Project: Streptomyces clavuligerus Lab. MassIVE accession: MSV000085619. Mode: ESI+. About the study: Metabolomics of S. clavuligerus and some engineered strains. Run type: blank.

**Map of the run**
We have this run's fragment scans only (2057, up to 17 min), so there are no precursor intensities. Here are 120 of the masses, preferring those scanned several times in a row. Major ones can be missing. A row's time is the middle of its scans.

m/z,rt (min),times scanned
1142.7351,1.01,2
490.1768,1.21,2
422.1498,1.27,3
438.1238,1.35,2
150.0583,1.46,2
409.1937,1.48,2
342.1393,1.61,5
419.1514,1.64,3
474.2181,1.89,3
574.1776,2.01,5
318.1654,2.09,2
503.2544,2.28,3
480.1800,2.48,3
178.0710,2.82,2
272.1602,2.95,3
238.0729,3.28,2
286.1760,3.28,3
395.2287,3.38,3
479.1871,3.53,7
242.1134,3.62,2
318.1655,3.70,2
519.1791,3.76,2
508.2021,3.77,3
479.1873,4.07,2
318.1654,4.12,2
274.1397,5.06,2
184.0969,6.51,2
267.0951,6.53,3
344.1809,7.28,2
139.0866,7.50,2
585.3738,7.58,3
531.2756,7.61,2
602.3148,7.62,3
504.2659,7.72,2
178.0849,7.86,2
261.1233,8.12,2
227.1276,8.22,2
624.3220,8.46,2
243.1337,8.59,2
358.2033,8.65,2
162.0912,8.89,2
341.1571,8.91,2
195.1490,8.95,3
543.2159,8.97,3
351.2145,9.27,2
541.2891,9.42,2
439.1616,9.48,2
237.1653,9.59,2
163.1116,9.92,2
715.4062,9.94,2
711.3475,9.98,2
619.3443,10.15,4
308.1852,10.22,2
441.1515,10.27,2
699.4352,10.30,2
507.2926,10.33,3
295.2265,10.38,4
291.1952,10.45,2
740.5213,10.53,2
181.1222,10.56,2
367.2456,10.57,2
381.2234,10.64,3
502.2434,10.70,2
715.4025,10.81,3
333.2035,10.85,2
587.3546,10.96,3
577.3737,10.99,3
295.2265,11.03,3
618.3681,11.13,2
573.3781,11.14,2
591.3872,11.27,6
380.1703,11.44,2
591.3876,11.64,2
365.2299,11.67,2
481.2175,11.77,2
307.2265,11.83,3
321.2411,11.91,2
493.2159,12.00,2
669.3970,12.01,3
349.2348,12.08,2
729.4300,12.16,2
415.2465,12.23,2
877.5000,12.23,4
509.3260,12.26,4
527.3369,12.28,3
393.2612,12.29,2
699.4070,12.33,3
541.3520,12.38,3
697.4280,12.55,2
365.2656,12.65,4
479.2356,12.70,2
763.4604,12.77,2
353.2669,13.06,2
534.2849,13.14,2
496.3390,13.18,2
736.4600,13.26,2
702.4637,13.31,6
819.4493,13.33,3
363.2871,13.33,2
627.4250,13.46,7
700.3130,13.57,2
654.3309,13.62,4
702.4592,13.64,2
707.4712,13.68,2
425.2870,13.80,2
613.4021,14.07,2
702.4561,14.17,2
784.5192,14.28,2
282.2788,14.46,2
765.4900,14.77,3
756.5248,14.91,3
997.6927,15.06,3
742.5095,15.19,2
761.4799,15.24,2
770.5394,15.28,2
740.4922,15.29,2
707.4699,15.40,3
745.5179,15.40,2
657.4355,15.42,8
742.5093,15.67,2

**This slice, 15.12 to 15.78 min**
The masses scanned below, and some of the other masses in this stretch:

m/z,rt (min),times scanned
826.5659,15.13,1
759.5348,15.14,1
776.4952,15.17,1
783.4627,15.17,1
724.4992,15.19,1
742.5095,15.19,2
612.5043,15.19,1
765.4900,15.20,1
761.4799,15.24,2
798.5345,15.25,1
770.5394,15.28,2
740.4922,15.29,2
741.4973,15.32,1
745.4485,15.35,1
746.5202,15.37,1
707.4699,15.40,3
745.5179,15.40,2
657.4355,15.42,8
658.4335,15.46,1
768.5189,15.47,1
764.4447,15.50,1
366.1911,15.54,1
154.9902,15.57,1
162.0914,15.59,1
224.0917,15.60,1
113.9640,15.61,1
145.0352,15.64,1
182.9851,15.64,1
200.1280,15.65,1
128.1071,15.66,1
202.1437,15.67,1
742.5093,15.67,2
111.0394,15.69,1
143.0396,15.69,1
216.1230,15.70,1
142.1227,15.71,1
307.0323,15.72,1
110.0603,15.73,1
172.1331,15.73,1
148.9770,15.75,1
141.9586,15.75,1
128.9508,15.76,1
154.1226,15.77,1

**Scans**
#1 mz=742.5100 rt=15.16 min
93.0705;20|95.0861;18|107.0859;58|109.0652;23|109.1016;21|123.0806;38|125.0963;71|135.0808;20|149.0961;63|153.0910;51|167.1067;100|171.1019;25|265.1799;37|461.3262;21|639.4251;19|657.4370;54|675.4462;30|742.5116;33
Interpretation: [M+NH4]+ of C40H68O11: Nigericin, COC1CC(CC2CCC(C)C(C(C)C(=O)O)O2)OC2(OC(C)(C3CCC(C)(C4OC(C5OC(O)(CO)C(C)CC5C)CC4C)O3)CC2C)C1C, or an isomer much like it.
Assigned peaks:
- m/z 93.0705 C7H9+
- m/z 95.0861 C7H11+
- m/z 107.0859 C8H11+
- m/z 109.0652 C7H9O+
- m/z 109.1016 C8H13+
- m/z 123.0806 C8H11O+
- m/z 125.0963 C8H13O+
- m/z 135.0808 C9H11O+
- m/z 149.0961 C10H13O+
- m/z 153.0910 C9H13O2+
- m/z 167.1067 C10H15O2+
- m/z 171.1019 C9H15O3+
- m/z 265.1799 C16H25O3+
- m/z 461.3262 C28H45O5+
- m/z 639.4251 C39H59O7+
- m/z 657.4370 C39H61O8+
- m/z 675.4462 C39H63O9+
- m/z 742.5116 C40H72NO11+ precursor
Chance of each structure for C40H68O11 [M+NH4]+:
- 40% Nigericin, COC1CC(CC2CCC(C)C(C(C)C(=O)O)O2)OC2(OC(C)(C3CCC(C)(C4OC(C5OC(O)(CO)C(C)CC5C)CC4C)O3)CC2C)C1C
- 12% Abierixin, COC1CC(CC(O)CCC(C)C=C(C)C(=O)O)OC2(OC(C)(C3CCC(C)(C4OC(C5OC(O)(CO)C(C)CC5C)CC4C)O3)CC2C)C1C
- 4% CC1CC(C)C(O)(CO)OC1C1CC(C)C(C2(C)CCC(C3(C)CC(C)C4(OC(CC5CCC(C)C(C(C)C(=O)O)O5)CC(CO)C4C)O3)O2)O1
- 44% none of these

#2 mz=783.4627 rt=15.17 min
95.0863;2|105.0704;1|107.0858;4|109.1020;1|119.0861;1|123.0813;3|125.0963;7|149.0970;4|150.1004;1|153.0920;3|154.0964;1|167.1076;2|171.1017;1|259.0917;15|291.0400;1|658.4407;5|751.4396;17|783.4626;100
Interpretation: Losses from the precursor: CH4O to 751.4396. Low-mass fragments fit 171.1017 C9H15O3+, 167.1076 C10H15O2+, 125.0963 C8H13O+, 119.0861 C9H11+, 107.0858 C8H11+, 105.0704 C8H9+, 95.0863 C7H11+. No confident formula. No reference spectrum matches.

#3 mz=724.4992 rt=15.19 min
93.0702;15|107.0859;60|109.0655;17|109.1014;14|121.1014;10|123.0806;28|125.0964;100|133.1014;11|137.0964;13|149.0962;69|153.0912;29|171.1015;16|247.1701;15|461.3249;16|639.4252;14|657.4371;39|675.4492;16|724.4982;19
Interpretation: C40H70NO10+; most likely C40H66O10 as [M+NH4]+. No structure assigned.
Assigned peaks:
- m/z 93.0702 C7H9+
- m/z 107.0859 C8H11+
- m/z 109.0655 C7H9O+
- m/z 109.1014 C8H13+
- m/z 121.1014 C9H13+
- m/z 123.0806 C8H11O+
- m/z 125.0964 C8H13O+
- m/z 133.1014 C10H13+
- m/z 137.0964 C9H13O+
- m/z 149.0962 C10H13O+
- m/z 153.0912 C9H13O2+
- m/z 171.1015 C9H15O3+
- m/z 247.1701 C16H23O2+
- m/z 639.4252 C39H59O7+
- m/z 657.4371 C39H61O8+
- m/z 675.4492 C39H63O9+
- m/z 724.4982 C40H70NO10+ precursor
Chance of each structure for C40H66O10 [M+NH4]+:
- 45% COC1CC(CC2CCC(C)C(C(C)C(=O)O)O2)OC2(OC(C)(C3CCC(C)(C4OC(C5OC(C=O)C(C)CC5C)CC4C)O3)CC2C)C1C
- 55% none of these

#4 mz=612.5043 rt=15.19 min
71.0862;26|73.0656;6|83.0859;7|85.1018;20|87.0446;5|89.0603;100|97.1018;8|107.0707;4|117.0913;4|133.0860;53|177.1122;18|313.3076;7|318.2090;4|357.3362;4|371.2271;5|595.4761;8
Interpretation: Tentatively CCCCCCCCCCCCCCCCOCCOCCOCCOCCOCCOCCOCCOCCO or a related isomer (C32H66O9, [M+NH4]+). Class: Organooxygen compounds.
Assigned peaks:
- m/z 71.0862 C5H11+
- m/z 73.0656 C4H9O+
- m/z 83.0859 C6H11+
- m/z 85.1018 C6H13+
- m/z 87.0446 C4H7O2+
- m/z 97.1018 C7H13+
- m/z 107.0707 C4H11O3+
- m/z 117.0913 C6H13O2+
- m/z 371.2271 C16H35O9+

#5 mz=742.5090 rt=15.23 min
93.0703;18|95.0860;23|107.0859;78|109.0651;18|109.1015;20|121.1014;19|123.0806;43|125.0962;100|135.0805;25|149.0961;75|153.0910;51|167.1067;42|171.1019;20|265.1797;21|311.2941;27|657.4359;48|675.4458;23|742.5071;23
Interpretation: [M+NH4]+ of C40H68O11: Nigericin, COC1CC(CC2CCC(C)C(C(C)C(=O)O)O2)OC2(OC(C)(C3CCC(C)(C4OC(C5OC(O)(CO)C(C)CC5C)CC4C)O3)CC2C)C1C, or an isomer much like it.
Assigned peaks:
- m/z 93.0703 C7H9+
- m/z 95.0860 C7H11+
- m/z 107.0859 C8H11+
- m/z 109.0651 C7H9O+
- m/z 109.1015 C8H13+
- m/z 121.1014 C9H13+
- m/z 123.0806 C8H11O+
- m/z 125.0962 C8H13O+
- m/z 135.0805 C9H11O+
- m/z 149.0961 C10H13O+
- m/z 153.0910 C9H13O2+
- m/z 167.1067 C10H15O2+
- m/z 171.1019 C9H15O3+
- m/z 265.1797 C16H25O3+
- m/z 311.2941 C20H39O2+
- m/z 657.4359 C39H61O8+
- m/z 675.4458 C39H63O9+
- m/z 742.5071 C40H72NO11+ precursor
Chance of each structure for C40H68O11 [M+NH4]+:
- 40% Nigericin, COC1CC(CC2CCC(C)C(C(C)C(=O)O)O2)OC2(OC(C)(C3CCC(C)(C4OC(C5OC(O)(CO)C(C)CC5C)CC4C)O3)CC2C)C1C
- 12% Abierixin, COC1CC(CC(O)CCC(C)C=C(C)C(=O)O)OC2(OC(C)(C3CCC(C)(C4OC(C5OC(O)(CO)C(C)CC5C)CC4C)O3)CC2C)C1C
- 4% CC1CC(C)C(O)(CO)OC1C1CC(C)C(C2(C)CCC(C3(C)CC(C)C4(OC(CC5CCC(C)C(C(C)C(=O)O)O5)CC(CO)C4C)O3)O2)O1
- 44% none of these

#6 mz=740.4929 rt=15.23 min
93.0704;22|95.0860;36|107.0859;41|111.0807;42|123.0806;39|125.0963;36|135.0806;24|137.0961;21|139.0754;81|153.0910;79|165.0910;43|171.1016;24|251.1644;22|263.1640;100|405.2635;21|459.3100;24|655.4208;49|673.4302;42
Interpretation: C40H70NO11+; most likely C40H66O11 as [M+NH4]+. No structure assigned.
Assigned peaks:
- m/z 93.0704 C7H9+
- m/z 95.0860 C7H11+
- m/z 107.0859 C8H11+
- m/z 111.0807 C7H11O+
- m/z 123.0806 C8H11O+
- m/z 125.0963 C8H13O+
- m/z 135.0806 C9H11O+
- m/z 137.0961 C9H13O+
- m/z 139.0754 C8H11O2+
- m/z 153.0910 C9H13O2+
- m/z 165.0910 C10H13O2+
- m/z 171.1016 C9H15O3+
- m/z 251.1644 C15H23O3+
- m/z 263.1640 C16H23O3+
- m/z 405.2635 C24H37O5+
- m/z 459.3100 C28H43O5+
- m/z 655.4208 C39H59O8+
- m/z 673.4302 C39H61O9+

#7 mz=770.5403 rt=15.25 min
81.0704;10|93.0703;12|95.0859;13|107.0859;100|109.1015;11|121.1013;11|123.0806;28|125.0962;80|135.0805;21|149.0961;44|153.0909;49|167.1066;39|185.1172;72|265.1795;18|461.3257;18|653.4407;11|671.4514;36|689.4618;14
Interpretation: C42H76NO11+; most likely C42H72O11 as [M+NH4]+. No structure assigned.
Assigned peaks:
- m/z 81.0704 C6H9+
- m/z 93.0703 C7H9+
- m/z 95.0859 C7H11+
- m/z 107.0859 C8H11+
- m/z 109.1015 C8H13+
- m/z 121.1013 C9H13+
- m/z 123.0806 C8H11O+
- m/z 125.0962 C8H13O+
- m/z 135.0805 C9H11O+
- m/z 149.0961 C10H13O+
- m/z 153.0909 C9H13O2+
- m/z 167.1066 C10H15O2+
- m/z 185.1172 C10H17O3+
- m/z 265.1795 C16H25O3+
- m/z 461.3257 C28H45O5+
- m/z 653.4407 C40H61O7+
- m/z 671.4514 C40H63O8+
- m/z 689.4618 C40H65O9+

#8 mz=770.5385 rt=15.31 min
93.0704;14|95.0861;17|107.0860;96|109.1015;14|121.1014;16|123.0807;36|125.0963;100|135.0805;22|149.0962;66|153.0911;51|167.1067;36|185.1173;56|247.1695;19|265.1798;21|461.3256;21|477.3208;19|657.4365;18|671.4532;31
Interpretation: C42H76NO11+; most likely C42H72O11 as [M+NH4]+. No structure assigned.
Assigned peaks:
- m/z 93.0704 C7H9+
- m/z 95.0861 C7H11+
- m/z 107.0860 C8H11+
- m/z 109.1015 C8H13+
- m/z 121.1014 C9H13+
- m/z 123.0807 C8H11O+
- m/z 125.0963 C8H13O+
- m/z 135.0805 C9H11O+
- m/z 149.0962 C10H13O+
- m/z 153.0911 C9H13O2+
- m/z 167.1067 C10H15O2+
- m/z 185.1173 C10H17O3+
- m/z 247.1695 C16H23O2+
- m/z 265.1798 C16H25O3+
- m/z 461.3256 C28H45O5+
- m/z 477.3208 C28H45O6+
- m/z 657.4365 C39H61O8+
- m/z 671.4532 C40H63O8+

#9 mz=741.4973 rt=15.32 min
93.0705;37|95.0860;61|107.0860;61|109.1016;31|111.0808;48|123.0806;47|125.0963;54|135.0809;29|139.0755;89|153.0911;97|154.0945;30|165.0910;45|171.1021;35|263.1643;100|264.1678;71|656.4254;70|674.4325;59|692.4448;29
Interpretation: C40H70NO11+; most likely C40H66O11 as [M+NH4]+. No structure assigned. The selected precursor is its M+1 isotope peak.

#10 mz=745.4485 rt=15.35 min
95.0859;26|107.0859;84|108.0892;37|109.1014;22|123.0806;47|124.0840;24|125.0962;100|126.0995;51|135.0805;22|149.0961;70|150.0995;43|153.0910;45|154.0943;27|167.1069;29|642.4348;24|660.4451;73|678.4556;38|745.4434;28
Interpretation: Elutes with scan 6, and the two masses fit one molecule, C40H66O11, as [M+NH4]+ there and [M+Na]+ here. The ion is then C40H66NaO11+.
Assigned peaks:
- m/z 95.0859 C7H11+
- m/z 107.0859 C8H11+
- m/z 109.1014 C8H13+
- m/z 123.0806 C8H11O+
- m/z 125.0962 C8H13O+
- m/z 135.0805 C9H11O+
- m/z 149.0961 C10H13O+
- m/z 153.0910 C9H13O2+
- m/z 167.1069 C10H15O2+
- m/z 660.4451 C35H64O11+•
- m/z 745.4434 C40H66NaO11+ precursor

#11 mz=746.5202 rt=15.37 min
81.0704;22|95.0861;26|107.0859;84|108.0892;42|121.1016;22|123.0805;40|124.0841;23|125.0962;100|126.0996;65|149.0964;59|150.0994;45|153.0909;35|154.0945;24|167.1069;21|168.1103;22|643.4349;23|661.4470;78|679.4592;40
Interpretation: Best ion formula, uncertain: C43H72NO9+.
Assigned peaks:
- m/z 81.0704 C6H9+
- m/z 95.0861 C7H11+
- m/z 107.0859 C8H11+
- m/z 121.1016 C9H13+
- m/z 123.0805 C8H11O+
- m/z 125.0962 C8H13O+
- m/z 149.0964 C10H13O+
- m/z 153.0909 C9H13O2+
- m/z 167.1069 C10H15O2+
- m/z 643.4349 C42H59O5+
- m/z 661.4470 C42H61O6+
- m/z 679.4592 C42H63O7+

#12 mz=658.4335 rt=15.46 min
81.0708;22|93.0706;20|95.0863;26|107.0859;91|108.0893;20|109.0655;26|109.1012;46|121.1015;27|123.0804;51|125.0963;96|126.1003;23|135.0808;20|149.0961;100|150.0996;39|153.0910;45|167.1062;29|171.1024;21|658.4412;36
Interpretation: Low-mass fragments fit 171.1024 C9H15O3+, 149.0961 C10H13O+, 135.0808 C9H11O+, 125.0963 C8H13O+, 123.0804 C8H11O+, 121.1015 C9H13+, 109.1012 C8H13+, 109.0655 C7H9O+, 107.0859 C8H11+, 93.0706 C7H9+. No confident formula. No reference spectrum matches.

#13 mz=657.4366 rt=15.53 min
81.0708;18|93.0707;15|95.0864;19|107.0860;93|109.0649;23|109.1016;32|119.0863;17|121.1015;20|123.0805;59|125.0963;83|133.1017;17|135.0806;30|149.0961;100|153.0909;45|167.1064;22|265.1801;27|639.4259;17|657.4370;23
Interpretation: Formula only (level 4): ion C39H61O8+; adduct uncertain.
Assigned peaks:
- m/z 81.0708 C6H9+
- m/z 93.0707 C7H9+
- m/z 95.0864 C7H11+
- m/z 107.0860 C8H11+
- m/z 109.0649 C7H9O+
- m/z 109.1016 C8H13+
- m/z 119.0863 C9H11+
- m/z 121.1015 C9H13+
- m/z 123.0805 C8H11O+
- m/z 125.0963 C8H13O+
- m/z 133.1017 C10H13+
- m/z 135.0806 C9H11O+
- m/z 149.0961 C10H13O+
- m/z 153.0909 C9H13O2+
- m/z 167.1064 C10H15O2+
- m/z 265.1801 C16H25O3+
- m/z 639.4259 C39H59O7+
- m/z 657.4370 C39H61O8+ precursor

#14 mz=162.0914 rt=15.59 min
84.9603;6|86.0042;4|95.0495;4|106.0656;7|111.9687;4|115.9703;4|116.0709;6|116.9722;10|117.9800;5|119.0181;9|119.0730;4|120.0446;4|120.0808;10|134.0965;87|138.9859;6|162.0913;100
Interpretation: Composition C10H12NO+; not identified further.
Assigned peaks:
- m/z 95.0495 C6H7O+
- m/z 106.0656 C7H8N+
- m/z 120.0446 C7H6NO+
- m/z 120.0808 C8H10N+
- m/z 134.0965 C9H12N+
- m/z 162.0913 C10H12NO+ precursor

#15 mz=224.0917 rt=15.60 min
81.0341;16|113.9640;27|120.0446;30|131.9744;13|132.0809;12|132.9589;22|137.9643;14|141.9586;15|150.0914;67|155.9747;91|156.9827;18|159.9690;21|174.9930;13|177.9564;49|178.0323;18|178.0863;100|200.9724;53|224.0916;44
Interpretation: C11H14NO4+; most likely C11H13NO4 as [M+H]+. No structure assigned. Some main peaks are unassigned, so the spectrum may be mixed.

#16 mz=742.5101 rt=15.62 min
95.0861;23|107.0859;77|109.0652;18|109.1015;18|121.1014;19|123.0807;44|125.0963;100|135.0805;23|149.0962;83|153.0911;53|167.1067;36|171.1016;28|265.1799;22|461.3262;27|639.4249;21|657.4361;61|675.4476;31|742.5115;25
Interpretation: [M+NH4]+ of C40H68O11: Nigericin, COC1CC(CC2CCC(C)C(C(C)C(=O)O)O2)OC2(OC(C)(C3CCC(C)(C4OC(C5OC(O)(CO)C(C)CC5C)CC4C)O3)CC2C)C1C, or an isomer much like it.
Assigned peaks:
- m/z 95.0861 C7H11+
- m/z 107.0859 C8H11+
- m/z 109.0652 C7H9O+
- m/z 109.1015 C8H13+
- m/z 121.1014 C9H13+
- m/z 123.0807 C8H11O+
- m/z 125.0963 C8H13O+
- m/z 135.0805 C9H11O+
- m/z 149.0962 C10H13O+
- m/z 153.0911 C9H13O2+
- m/z 167.1067 C10H15O2+
- m/z 171.1016 C9H15O3+
- m/z 265.1799 C16H25O3+
- m/z 461.3262 C28H45O5+
- m/z 639.4249 C39H59O7+
- m/z 657.4361 C39H61O8+
- m/z 675.4476 C39H63O9+
- m/z 742.5115 C40H72NO11+ precursor
Chance of each structure for C40H68O11 [M+NH4]+:
- 40% Nigericin, COC1CC(CC2CCC(C)C(C(C)C(=O)O)O2)OC2(OC(C)(C3CCC(C)(C4OC(C5OC(O)(CO)C(C)CC5C)CC4C)O3)CC2C)C1C
- 12% Abierixin, COC1CC(CC(O)CCC(C)C=C(C)C(=O)O)OC2(OC(C)(C3CCC(C)(C4OC(C5OC(O)(CO)C(C)CC5C)CC4C)O3)CC2C)C1C
- 4% CC1CC(C)C(O)(CO)OC1C1CC(C)C(C2(C)CCC(C3(C)CC(C)C4(OC(CC5CCC(C)C(C(C)C(=O)O)O5)CC(CO)C4C)O3)O2)O1
- 44% none of these

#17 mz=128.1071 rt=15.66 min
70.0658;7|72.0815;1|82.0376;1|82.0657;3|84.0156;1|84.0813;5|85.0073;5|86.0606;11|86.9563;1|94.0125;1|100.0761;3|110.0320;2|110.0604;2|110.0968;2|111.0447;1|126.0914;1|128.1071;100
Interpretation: Composition C7H14NO+; not identified further.
Assigned peaks:
- m/z 70.0658 C4H8N+
- m/z 72.0815 C4H10N+
- m/z 82.0657 C5H8N+
- m/z 84.0813 C5H10N+
- m/z 86.0606 C4H8NO+
- m/z 100.0761 C5H10NO+
- m/z 110.0968 C7H12N+
- m/z 128.1071 C7H14NO+ precursor

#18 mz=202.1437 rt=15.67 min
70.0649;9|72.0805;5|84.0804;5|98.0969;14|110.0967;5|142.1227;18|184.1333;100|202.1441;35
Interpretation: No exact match. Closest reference: swainsonine, OC1CN2CCCC(O)C2C1O ([M+H]+ 174.1125), shifted by +28.0313 (+C2H4). (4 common, 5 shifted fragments) So [M+H]+ of C10H19NO3. The scaffold is a hypothesis.
Assigned peaks:
- m/z 70.0649 C4H8N+
- m/z 84.0804 C5H10N+
- m/z 98.0969 C6H12N+
- m/z 110.0967 C7H12N+
- m/z 184.1333 C10H18NO2+
- m/z 202.1441 C10H20NO3+ precursor

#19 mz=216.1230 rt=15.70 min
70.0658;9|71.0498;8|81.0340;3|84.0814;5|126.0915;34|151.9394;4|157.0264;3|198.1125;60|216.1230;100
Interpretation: Composition C10H18NO4+; not identified further.
Assigned peaks:
- m/z 70.0658 C4H8N+
- m/z 71.0498 C4H7O+
- m/z 81.0340 C5H5O+
- m/z 84.0814 C5H10N+
- m/z 126.0915 C7H12NO+
- m/z 198.1125 C10H16NO3+
- m/z 216.1230 C10H18NO4+ precursor

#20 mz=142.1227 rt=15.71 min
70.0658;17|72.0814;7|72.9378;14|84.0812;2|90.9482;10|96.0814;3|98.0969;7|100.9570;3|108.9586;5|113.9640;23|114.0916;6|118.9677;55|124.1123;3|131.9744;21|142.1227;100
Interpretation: Best ion formula, uncertain: C8H16NO+.

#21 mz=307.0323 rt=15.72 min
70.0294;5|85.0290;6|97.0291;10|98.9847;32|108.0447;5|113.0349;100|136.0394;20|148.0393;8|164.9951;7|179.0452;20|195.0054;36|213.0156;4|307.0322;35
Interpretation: C9H12N2O8P+; most likely C9H11N2O8P as [M+H]+. No structure assigned.
Assigned peaks:
- m/z 70.0294 C3H4NO+
- m/z 85.0290 C4H5O2+
- m/z 97.0291 C5H5O2+
- m/z 98.9847 H4O4P+
- m/z 108.0447 C6H6NO+
- m/z 113.0349 C4H5N2O2+
- m/z 136.0394 C7H6NO2+
- m/z 148.0393 C8H6NO2+
- m/z 164.9951 C4H6O5P+
- m/z 179.0452 C8H7N2O3+
- m/z 195.0054 C5H8O6P+
- m/z 213.0156 C5H10O7P+
- m/z 307.0322 C9H12N2O8P+ precursor
Chance of each structure for C9H11N2O8P [M+H]+:
- 11% O=C1CC2OCC3OC(C4OP(=O)(O)OC34)N2C(=O)N1
- 4% O=c1ccn2c(n1)OC1C(OP(=O)(O)O)C(CO)OC12 (in silico)
- 85% none of these

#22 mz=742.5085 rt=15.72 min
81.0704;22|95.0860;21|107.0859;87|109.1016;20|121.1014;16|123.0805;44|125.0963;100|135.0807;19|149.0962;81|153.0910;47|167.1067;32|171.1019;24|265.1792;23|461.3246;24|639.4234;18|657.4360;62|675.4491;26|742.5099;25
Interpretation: [M+NH4]+ of C40H68O11: Nigericin, COC1CC(CC2CCC(C)C(C(C)C(=O)O)O2)OC2(OC(C)(C3CCC(C)(C4OC(C5OC(O)(CO)C(C)CC5C)CC4C)O3)CC2C)C1C, or an isomer much like it.
Assigned peaks:
- m/z 81.0704 C6H9+
- m/z 95.0860 C7H11+
- m/z 107.0859 C8H11+
- m/z 109.1016 C8H13+
- m/z 121.1014 C9H13+
- m/z 123.0805 C8H11O+
- m/z 125.0963 C8H13O+
- m/z 135.0807 C9H11O+
- m/z 149.0962 C10H13O+
- m/z 153.0910 C9H13O2+
- m/z 167.1067 C10H15O2+
- m/z 171.1019 C9H15O3+
- m/z 657.4360 C39H61O8+
- m/z 675.4491 C39H63O9+
- m/z 742.5099 C40H72NO11+ precursor
Chance of each structure for C40H68O11 [M+NH4]+:
- 40% Nigericin, COC1CC(CC2CCC(C)C(C(C)C(=O)O)O2)OC2(OC(C)(C3CCC(C)(C4OC(C5OC(O)(CO)C(C)CC5C)CC4C)O3)CC2C)C1C
- 12% Abierixin, COC1CC(CC(O)CCC(C)C=C(C)C(=O)O)OC2(OC(C)(C3CCC(C)(C4OC(C5OC(O)(CO)C(C)CC5C)CC4C)O3)CC2C)C1C
- 4% CC1CC(C)C(O)(CO)OC1C1CC(C)C(C2(C)CCC(C3(C)CC(C)C4(OC(CC5CCC(C)C(C(C)C(=O)O)O5)CC(CO)C4C)O3)O2)O1
- 44% none of these

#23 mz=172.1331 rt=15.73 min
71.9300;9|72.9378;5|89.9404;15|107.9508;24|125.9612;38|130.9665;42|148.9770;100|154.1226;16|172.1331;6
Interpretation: Composition C9H18NO2+; not identified further. Some main peaks are unassigned, so the spectrum may be mixed.

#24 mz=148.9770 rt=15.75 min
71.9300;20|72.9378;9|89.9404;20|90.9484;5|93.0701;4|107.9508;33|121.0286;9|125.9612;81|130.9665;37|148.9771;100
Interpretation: Reads as inorganic or metal-containing ion.

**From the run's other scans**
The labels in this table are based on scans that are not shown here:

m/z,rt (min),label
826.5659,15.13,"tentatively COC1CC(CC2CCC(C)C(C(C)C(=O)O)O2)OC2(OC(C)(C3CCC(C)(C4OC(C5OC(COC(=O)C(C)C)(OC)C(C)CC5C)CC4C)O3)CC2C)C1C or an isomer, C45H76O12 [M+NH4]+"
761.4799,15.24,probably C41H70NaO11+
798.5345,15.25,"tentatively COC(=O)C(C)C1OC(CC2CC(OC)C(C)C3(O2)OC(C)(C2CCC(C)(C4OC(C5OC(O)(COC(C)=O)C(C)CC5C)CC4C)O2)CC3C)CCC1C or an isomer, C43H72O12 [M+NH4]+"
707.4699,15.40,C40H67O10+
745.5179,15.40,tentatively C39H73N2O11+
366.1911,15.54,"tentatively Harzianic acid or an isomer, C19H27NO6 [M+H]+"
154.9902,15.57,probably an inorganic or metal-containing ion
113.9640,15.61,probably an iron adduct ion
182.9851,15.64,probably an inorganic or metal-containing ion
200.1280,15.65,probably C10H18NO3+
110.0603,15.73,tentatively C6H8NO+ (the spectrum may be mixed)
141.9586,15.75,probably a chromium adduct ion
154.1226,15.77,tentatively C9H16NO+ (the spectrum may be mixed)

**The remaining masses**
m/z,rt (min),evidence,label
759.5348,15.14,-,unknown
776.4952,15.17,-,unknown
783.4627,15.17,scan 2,unknown
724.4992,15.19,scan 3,probably C40H66O10 [M+NH4]+
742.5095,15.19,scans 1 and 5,"Nigericin or an isomer, C40H68O11 [M+NH4]+"
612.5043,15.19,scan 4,"tentatively CCCCCCCCCCCCCCCCOCCOCCOCCOCCOCCOCCOCCOCCO or an isomer, C32H66O9 [M+NH4]+, usually a lab contaminant"
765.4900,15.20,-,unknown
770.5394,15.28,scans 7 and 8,probably C42H72O11 [M+NH4]+
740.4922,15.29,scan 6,probably C40H66O11 [M+NH4]+
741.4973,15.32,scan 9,perhaps an isotope peak of C40H70NO11+
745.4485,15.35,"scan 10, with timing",probably [M+Na]+ of the molecule that gives 740.4922 (C40H66O11)
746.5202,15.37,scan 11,tentatively C43H72NO9+
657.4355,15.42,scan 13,C39H61O8+
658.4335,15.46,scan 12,unknown
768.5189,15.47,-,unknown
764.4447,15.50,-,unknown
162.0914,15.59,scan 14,C10H12NO+
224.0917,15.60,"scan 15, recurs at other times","probably C11H13NO4 [M+H]+ (the spectrum may be mixed) (perhaps background, or a peak's tail)"
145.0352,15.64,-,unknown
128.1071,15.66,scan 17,C7H14NO+
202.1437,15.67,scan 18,probably C10H19NO3 [M+H]+
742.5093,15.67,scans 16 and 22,"Nigericin or an isomer, C40H68O11 [M+NH4]+"
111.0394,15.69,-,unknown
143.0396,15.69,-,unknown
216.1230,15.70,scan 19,C10H18NO4+
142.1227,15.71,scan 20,tentatively C8H16NO+
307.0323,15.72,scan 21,probably C9H11N2O8P [M+H]+
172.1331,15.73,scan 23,probably C9H18NO2+ (the spectrum may be mixed)
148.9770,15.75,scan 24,probably an inorganic or metal-containing ion
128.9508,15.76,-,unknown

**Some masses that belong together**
- At 15.29 min, 2 masses probably come from one molecule, C40H66O11: 740.4922 [M+NH4]+ and 745.4485 [M+Na]+.